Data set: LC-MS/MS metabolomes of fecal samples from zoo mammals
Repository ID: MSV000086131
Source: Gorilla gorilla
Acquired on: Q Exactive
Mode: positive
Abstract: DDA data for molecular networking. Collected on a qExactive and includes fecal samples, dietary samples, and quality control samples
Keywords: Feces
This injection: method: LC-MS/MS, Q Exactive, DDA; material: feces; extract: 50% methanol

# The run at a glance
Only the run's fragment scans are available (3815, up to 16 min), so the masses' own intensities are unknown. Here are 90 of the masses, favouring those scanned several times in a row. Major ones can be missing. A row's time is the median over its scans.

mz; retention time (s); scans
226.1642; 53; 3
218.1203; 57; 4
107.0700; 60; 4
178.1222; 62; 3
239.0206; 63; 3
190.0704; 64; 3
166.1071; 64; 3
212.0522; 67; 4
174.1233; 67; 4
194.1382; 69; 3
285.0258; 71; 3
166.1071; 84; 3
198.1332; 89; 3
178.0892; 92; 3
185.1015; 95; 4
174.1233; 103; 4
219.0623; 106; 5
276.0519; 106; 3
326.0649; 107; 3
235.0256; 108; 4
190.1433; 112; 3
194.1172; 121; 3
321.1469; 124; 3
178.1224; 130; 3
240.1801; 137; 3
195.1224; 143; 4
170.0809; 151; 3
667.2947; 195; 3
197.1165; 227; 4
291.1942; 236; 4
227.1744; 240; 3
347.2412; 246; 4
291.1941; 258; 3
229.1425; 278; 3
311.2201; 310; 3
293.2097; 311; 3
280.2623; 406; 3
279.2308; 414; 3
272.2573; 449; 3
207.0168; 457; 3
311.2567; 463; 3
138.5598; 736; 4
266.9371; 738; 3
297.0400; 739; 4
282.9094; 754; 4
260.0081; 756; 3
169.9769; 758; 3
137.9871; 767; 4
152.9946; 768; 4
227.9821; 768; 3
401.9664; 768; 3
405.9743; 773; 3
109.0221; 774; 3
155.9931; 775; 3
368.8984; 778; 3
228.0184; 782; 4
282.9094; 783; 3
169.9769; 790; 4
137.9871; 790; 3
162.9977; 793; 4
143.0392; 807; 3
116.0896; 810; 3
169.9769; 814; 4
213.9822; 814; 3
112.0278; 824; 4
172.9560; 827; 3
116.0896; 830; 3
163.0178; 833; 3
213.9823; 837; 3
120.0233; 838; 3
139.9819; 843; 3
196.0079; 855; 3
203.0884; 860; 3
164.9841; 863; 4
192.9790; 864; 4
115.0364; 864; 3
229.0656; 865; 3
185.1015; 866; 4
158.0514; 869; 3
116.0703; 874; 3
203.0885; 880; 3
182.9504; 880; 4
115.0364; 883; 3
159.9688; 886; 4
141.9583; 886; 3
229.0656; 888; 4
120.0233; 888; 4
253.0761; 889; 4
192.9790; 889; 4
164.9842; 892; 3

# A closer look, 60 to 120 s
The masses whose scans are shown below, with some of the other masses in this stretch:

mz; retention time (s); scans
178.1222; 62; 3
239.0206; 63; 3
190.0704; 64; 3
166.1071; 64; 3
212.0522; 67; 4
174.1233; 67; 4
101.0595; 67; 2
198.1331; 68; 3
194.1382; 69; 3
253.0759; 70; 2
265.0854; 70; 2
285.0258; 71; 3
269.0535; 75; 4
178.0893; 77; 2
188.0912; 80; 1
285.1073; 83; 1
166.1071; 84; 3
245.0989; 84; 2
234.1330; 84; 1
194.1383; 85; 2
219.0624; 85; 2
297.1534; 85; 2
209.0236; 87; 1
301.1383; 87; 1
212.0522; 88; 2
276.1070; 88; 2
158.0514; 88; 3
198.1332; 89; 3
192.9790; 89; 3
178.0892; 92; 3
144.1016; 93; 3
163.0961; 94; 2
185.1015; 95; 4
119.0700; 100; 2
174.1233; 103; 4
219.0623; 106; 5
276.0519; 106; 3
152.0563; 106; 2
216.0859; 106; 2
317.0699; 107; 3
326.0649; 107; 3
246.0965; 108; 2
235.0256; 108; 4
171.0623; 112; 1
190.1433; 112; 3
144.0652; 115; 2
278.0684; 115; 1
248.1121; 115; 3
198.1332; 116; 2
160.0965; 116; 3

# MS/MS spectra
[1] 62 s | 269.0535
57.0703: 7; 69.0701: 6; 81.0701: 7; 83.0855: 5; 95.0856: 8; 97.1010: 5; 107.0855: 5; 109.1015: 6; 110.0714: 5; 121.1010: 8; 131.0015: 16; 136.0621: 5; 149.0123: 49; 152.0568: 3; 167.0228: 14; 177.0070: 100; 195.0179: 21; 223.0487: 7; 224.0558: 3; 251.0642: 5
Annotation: Reads as metal adduct ion. A better scan would help confirm this.

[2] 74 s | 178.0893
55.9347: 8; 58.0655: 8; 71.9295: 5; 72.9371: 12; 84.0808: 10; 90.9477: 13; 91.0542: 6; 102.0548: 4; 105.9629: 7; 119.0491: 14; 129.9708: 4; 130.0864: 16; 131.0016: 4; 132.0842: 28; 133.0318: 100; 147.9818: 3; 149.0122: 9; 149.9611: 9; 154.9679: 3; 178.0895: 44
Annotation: C7H16NO2S+; most likely C7H15NO2S as [M+H]+. No structure assigned. Likely class: Carboxylic acids and derivatives.
Candidates for C7H15NO2S [M+H]+, with the chance of each:
- 11% 2-(ethylamino)-4-methylsulfanylbutanoic acid, CCNC(CCSC)C(=O)O
- 89% other
Annotated peaks:
- 178.0895 C7H16NO2S+ (precursor)
- 133.0318 C5H9O2S+ loss of C2H7N
- 132.0842 C6H14NS+ loss of CH2O2
- 130.0864 C6H12NO2+ loss of CH4S
- 102.0548 C4H8NO2+ loss of C3H8S
- 91.0542 C7H7+
- 84.0808 C5H10N+ loss of C2H6O2S
- 58.0655 C3H8N+

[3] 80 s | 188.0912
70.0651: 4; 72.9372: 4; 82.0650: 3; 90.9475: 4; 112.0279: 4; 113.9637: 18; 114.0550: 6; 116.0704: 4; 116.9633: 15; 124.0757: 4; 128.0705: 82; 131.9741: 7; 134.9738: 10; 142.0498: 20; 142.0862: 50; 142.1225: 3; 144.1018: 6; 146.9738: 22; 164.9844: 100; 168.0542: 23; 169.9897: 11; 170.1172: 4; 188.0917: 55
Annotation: C8H14NO4+; most likely C8H13NO4 as [M+H]+. No structure assigned.

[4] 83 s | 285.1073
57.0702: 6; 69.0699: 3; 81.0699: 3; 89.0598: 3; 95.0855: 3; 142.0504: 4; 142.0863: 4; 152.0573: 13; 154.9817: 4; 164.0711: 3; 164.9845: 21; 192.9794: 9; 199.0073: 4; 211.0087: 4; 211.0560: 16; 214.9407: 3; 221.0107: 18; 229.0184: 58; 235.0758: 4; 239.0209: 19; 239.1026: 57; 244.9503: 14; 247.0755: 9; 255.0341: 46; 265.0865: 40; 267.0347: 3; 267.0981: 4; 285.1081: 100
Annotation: Precursor loses CH2O2 to 239.1026. Low-mass fragments fit 142.0863 C7H12NO2+, 142.0504 C6H8NO3+, 89.0598 C4H9O2+, 81.0699 C6H9+, 69.0699 C5H9+, 57.0702 C4H9+. Formula: undetermined. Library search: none.

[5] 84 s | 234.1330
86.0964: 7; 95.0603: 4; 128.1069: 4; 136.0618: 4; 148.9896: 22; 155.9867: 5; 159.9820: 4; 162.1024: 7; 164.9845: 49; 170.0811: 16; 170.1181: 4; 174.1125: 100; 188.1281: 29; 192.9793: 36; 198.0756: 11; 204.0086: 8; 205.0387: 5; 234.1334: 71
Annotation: C10H20NO5+; most likely C10H19NO5 as [M+H]+. No structure assigned. Likely class: Carboxylic acids and derivatives.
Annotated peaks:
- 234.1334 C10H20NO5+ (precursor)
- 188.1281 C9H18NO3+ loss of CH2O2
- 174.1125 C8H16NO3+ loss of C2H4O2
- 170.0811 C8H12NO3+
- 86.0964 C5H12N+

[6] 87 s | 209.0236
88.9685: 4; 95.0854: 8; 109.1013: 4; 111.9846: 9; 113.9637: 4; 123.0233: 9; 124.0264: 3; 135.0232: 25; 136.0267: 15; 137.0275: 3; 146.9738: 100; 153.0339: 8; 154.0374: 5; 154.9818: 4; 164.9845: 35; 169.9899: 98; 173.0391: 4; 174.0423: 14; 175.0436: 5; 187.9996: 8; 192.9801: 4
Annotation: Precursor loses C2H2O3 to 135.0232. Formula: undetermined. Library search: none.

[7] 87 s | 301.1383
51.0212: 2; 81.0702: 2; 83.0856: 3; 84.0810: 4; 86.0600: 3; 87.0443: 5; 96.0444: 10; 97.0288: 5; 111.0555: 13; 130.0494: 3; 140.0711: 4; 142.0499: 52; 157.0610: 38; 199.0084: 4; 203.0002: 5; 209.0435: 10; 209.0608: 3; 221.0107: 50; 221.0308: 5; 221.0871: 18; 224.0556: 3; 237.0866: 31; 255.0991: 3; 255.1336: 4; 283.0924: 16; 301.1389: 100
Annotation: Ion formula probably C13H21N2O6+.
Candidates for C13H20N2O6 [M+H]+, with the chance of each:
- 21% CCOC(C)(C)C(Oc1nc(OC)cc(OC)n1)C(=O)O
- 79% other
Annotated peaks:
- 301.1389 C13H21N2O6+ (precursor)
- 255.1336 C12H19N2O4+ loss of CH2O2
- 237.0866 C11H13N2O4+
- 224.0556 C10H10NO5+
- 209.0435 C10H9O5+
- 157.0610 C6H9N2O3+
- 142.0499 C6H8NO3+
- 140.0711 C7H10NO2+
- 130.0494 C5H8NO3+
- 111.0555 C5H7N2O+
- 97.0288 C5H5O2+
- 96.0444 C5H6NO+
- 87.0443 C4H7O2+
- 86.0600 C4H8NO+
- 84.0810 C5H10N+
- 83.0856 C6H11+
- 81.0702 C6H9+

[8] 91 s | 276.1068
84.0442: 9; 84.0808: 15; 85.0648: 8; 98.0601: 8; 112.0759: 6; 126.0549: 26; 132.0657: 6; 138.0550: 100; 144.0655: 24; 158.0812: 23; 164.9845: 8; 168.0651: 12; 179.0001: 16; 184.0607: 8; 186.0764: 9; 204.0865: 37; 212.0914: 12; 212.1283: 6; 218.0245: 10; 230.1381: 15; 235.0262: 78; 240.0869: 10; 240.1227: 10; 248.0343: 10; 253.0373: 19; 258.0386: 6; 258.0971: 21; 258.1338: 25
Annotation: Ion formula probably C11H18NO7+.
Annotated peaks:
- 258.0971 C11H16NO6+ loss of H2O
- 240.0869 C11H14NO5+ loss of 2 H2O
- 212.0914 C10H14NO4+ loss of CH2O2 + H2O
- 204.0865 C8H14NO5+ loss of C3H4O2
- 186.0764 C8H12NO4+ loss of C3H6O3
- 184.0607 C8H10NO4+ loss of C3H8O3
- 168.0651 C8H10NO3+
- 158.0812 C7H12NO3+
- 144.0655 C6H10NO3+
- 138.0550 C7H8NO2+
- 132.0657 C5H10NO3+
- 126.0549 C6H8NO2+
- 112.0759 C6H10NO+
- 98.0601 C5H8NO+
- 85.0648 C5H9O+
- 84.0808 C5H10N+
- 84.0442 C4H6NO+

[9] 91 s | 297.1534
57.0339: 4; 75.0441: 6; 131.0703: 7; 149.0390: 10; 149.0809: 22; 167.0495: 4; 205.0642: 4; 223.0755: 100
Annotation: Ion formula probably C12H25O8+. A better scan would help confirm this. Some main peaks are unassigned, so the spectrum may be mixed.

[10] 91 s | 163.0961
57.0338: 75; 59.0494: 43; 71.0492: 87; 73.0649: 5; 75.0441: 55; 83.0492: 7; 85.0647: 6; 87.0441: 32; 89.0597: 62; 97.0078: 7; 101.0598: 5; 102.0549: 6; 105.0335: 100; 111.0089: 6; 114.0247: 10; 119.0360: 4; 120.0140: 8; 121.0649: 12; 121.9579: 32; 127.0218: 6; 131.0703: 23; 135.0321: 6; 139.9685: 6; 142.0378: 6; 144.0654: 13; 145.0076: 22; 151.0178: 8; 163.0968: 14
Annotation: C7H15O4+; most likely C7H14O4 as [M+H]+. No structure assigned.
Annotated peaks:
- 163.0968 C7H15O4+ (precursor)
- 131.0703 C6H11O3+ loss of CH4O
- 101.0598 C5H9O2+ loss of C2H6O2
- 89.0597 C4H9O2+ loss of C3H6O2
- 87.0441 C4H7O2+ loss of C3H8O2
- 85.0647 C5H9O+ loss of C2H6O3
- 83.0492 C5H7O+
- 75.0441 C3H7O2+ loss of C4H8O2
- 73.0649 C4H9O+ loss of C3H6O3
- 71.0492 C4H7O+ loss of C3H8O3
- 59.0494 C3H7O+
- 57.0338 C3H5O+

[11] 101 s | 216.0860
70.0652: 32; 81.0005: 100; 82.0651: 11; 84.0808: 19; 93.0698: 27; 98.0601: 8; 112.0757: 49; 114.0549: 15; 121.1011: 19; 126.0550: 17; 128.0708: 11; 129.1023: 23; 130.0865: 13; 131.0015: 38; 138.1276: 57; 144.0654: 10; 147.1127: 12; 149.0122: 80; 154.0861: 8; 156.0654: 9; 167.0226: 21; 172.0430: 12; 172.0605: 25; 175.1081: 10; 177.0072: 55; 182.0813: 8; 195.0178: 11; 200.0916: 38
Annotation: Ion formula C9H14NO5+; adduct and structure open. A better scan would help confirm this.

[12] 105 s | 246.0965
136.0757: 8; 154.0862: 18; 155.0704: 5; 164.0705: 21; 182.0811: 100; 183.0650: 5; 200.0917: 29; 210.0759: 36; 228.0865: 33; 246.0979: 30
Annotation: C10H16NO6+; most likely C10H15NO6 as [M+H]+. No structure assigned. Likely class: Carboxylic acids and derivatives.
Candidates for C10H15NO6 [M+H]+, with the chance of each:
- 6% NC(CC(CC=CCC(=O)O)C(=O)O)C(=O)O (in silico)
- 4% NC(CC1(C(=O)O)CC2OCCC2O1)C(=O)O (in silico)
- 90% other
Annotated peaks:
- 246.0979 C10H16NO6+ (precursor)
- 228.0865 C10H14NO5+ loss of H2O
- 210.0759 C10H12NO4+ loss of 2 H2O
- 200.0917 C9H14NO4+ loss of CH2O2
- 183.0650 C9H11O4+ loss of CH5NO2
- 182.0811 C9H12NO3+ loss of CH2O2 + H2O
- 164.0705 C9H10NO2+
- 155.0704 C8H11O3+ loss of C2H5NO3
- 154.0862 C8H12NO2+ loss of C2H4O4
- 136.0757 C8H10NO+

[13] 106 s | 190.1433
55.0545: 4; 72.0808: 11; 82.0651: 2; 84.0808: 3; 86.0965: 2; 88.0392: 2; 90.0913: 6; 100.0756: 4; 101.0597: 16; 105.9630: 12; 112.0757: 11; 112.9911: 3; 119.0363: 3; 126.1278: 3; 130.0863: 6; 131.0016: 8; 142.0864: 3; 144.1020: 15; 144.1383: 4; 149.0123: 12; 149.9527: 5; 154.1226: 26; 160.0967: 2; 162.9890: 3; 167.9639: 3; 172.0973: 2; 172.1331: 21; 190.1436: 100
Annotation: C9H20NO3+; most likely C9H19NO3 as [M+H]+. No structure assigned.
Annotated peaks:
- 190.1436 C9H20NO3+ (precursor)
- 172.1331 C9H18NO2+ loss of H2O
- 160.0967 C7H14NO3+ loss of C2H6
- 154.1226 C9H16NO+ loss of 2 H2O
- 144.1383 C8H18NO+ loss of CH2O2
- 144.1020 C7H14NO2+ loss of C2H6O
- 142.0864 C7H12NO2+
- 130.0863 C6H12NO2+ loss of C3H8O
- 126.1278 C8H16N+ loss of CH2O2 + H2O
- 112.0757 C6H10NO+
- 101.0597 C5H9O2+ loss of C4H11NO
- 100.0756 C5H10NO+ loss of C4H10O2
- 90.0913 C4H12NO+
- 88.0392 C3H6NO2+
- 86.0965 C5H12N+
- 84.0808 C5H10N+
- 82.0651 C5H8N+
- 72.0808 C4H10N+
- 55.0545 C4H7+

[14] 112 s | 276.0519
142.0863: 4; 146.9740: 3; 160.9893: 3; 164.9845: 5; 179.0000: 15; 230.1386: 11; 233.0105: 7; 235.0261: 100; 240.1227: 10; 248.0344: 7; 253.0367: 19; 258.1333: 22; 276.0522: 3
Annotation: Reads as metal adduct ion.

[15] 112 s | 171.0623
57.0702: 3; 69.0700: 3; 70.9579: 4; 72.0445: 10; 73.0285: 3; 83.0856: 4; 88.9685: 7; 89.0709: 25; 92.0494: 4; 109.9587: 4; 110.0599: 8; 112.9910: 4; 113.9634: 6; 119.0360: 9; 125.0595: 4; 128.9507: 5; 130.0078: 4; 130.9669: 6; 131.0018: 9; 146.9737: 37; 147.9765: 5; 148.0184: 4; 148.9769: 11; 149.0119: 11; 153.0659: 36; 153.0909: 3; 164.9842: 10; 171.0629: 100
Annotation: Ion formula C6H12NaO4+; adduct and structure open. Another ion of the same compound would help confirm this.

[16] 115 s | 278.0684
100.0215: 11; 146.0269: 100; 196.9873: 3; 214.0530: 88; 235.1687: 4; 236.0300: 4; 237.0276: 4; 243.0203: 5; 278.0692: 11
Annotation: Precursor loses CH2O2 + H2O to 214.0530, C5H8O4 to 146.0269. Candidate ion formulas, none certain: C10H16NO6S+ 0.89. Top candidate: [M+H]+ of C10H15NO6S. Assuming C10H16NO6S+: assigned ions: 214.0530 C9H12NO3S+, 146.0269 C5H8NO2S+, 100.0215 C4H6NS+. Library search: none.

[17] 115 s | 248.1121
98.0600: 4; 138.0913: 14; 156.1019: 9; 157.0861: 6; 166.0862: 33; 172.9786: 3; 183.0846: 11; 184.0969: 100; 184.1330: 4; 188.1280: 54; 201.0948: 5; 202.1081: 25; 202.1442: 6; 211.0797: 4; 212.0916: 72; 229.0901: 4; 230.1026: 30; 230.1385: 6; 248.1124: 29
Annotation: C10H18NO6+; most likely C10H17NO6 as [M+H]+. No structure assigned. Likely class: Carboxylic acids and derivatives.
Candidates for C10H17NO6 [M+H]+, with the chance of each:
- 7% NC(CC(CCCCC(=O)O)C(=O)O)C(=O)O (in silico)
- 5% NC(CCCC(CCC(=O)O)C(=O)O)C(=O)O (in silico)
- 88% other
Annotated peaks:
- 248.1124 C10H18NO6+ (precursor)
- 230.1026 C10H16NO5+ loss of H2O
- 212.0916 C10H14NO4+ loss of 2 H2O
- 202.1081 C9H16NO4+ loss of CH2O2
- 184.0969 C9H14NO3+ loss of CH2O2 + H2O
- 166.0862 C9H12NO2+
- 157.0861 C8H13O3+ loss of C2H5NO3
- 156.1019 C8H14NO2+ loss of C2H4O4
- 138.0913 C8H12NO+
- 98.0600 C5H8NO+

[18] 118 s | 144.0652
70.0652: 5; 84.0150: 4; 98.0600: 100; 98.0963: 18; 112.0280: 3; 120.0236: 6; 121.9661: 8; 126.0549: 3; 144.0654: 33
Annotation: Ion formula C6H10NO3+; adduct and structure open.
Annotated peaks:
- 144.0654 C6H10NO3+ (precursor)
- 98.0600 C5H8NO+ loss of CH2O2
- 70.0652 C4H8N+ loss of C2H2O3

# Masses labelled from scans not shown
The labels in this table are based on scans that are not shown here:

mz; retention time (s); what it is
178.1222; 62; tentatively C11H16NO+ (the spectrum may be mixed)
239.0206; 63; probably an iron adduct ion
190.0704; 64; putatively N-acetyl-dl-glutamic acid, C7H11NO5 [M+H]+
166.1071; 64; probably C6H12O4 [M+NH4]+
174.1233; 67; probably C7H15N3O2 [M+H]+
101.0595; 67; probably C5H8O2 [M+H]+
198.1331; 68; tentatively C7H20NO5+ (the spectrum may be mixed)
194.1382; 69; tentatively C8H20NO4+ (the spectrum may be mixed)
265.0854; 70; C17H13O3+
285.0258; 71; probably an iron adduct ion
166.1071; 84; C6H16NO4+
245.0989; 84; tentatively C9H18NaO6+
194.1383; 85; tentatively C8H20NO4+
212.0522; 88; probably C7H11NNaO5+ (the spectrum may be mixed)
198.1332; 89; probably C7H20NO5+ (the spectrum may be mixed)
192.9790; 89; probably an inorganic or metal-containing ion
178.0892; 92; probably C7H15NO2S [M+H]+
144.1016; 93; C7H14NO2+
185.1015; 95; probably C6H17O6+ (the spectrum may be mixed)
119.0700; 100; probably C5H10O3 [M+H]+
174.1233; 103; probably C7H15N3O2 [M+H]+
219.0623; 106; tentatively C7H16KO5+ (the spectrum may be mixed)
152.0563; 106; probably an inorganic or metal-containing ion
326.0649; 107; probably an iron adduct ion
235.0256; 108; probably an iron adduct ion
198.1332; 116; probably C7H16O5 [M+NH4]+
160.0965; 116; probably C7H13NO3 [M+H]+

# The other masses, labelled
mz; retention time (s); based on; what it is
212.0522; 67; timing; probably [M+Na]+ of the molecule that gives 190.0704 (putatively N-acetyl-dl-glutamic acid)
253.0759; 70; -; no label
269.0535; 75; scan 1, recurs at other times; probably a metal adduct ion (perhaps background, or a peak's tail)
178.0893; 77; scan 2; probably C7H15NO2S [M+H]+
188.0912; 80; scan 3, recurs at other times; probably C8H13NO4 [M+H]+ (perhaps background, or a peak's tail)
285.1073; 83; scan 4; no label
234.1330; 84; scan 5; probably C10H19NO5 [M+H]+
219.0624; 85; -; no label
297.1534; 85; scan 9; tentatively C12H25O8+ (the spectrum may be mixed)
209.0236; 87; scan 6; no label
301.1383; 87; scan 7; tentatively C13H21N2O6+
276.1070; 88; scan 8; tentatively C11H18NO7+
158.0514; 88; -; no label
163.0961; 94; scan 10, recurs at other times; probably C7H14O4 [M+H]+ (perhaps background, or a peak's tail)
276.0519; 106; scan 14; probably a metal adduct ion
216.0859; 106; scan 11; probably C9H14NO5+
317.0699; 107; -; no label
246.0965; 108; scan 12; probably C10H15NO6 [M+H]+
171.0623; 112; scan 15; probably C6H12NaO4+
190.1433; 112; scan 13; probably C9H19NO3 [M+H]+
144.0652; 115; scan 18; C6H10NO3+
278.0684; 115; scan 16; no label
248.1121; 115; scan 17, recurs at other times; probably C10H17NO6 [M+H]+ (perhaps background, or a peak's tail)

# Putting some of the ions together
- At 64 s, 2 masses probably come from one molecule, putatively N-acetyl-dl-glutamic acid (C7H11NO5): 190.0704 [M+H]+ and 212.0522 [M+Na]+.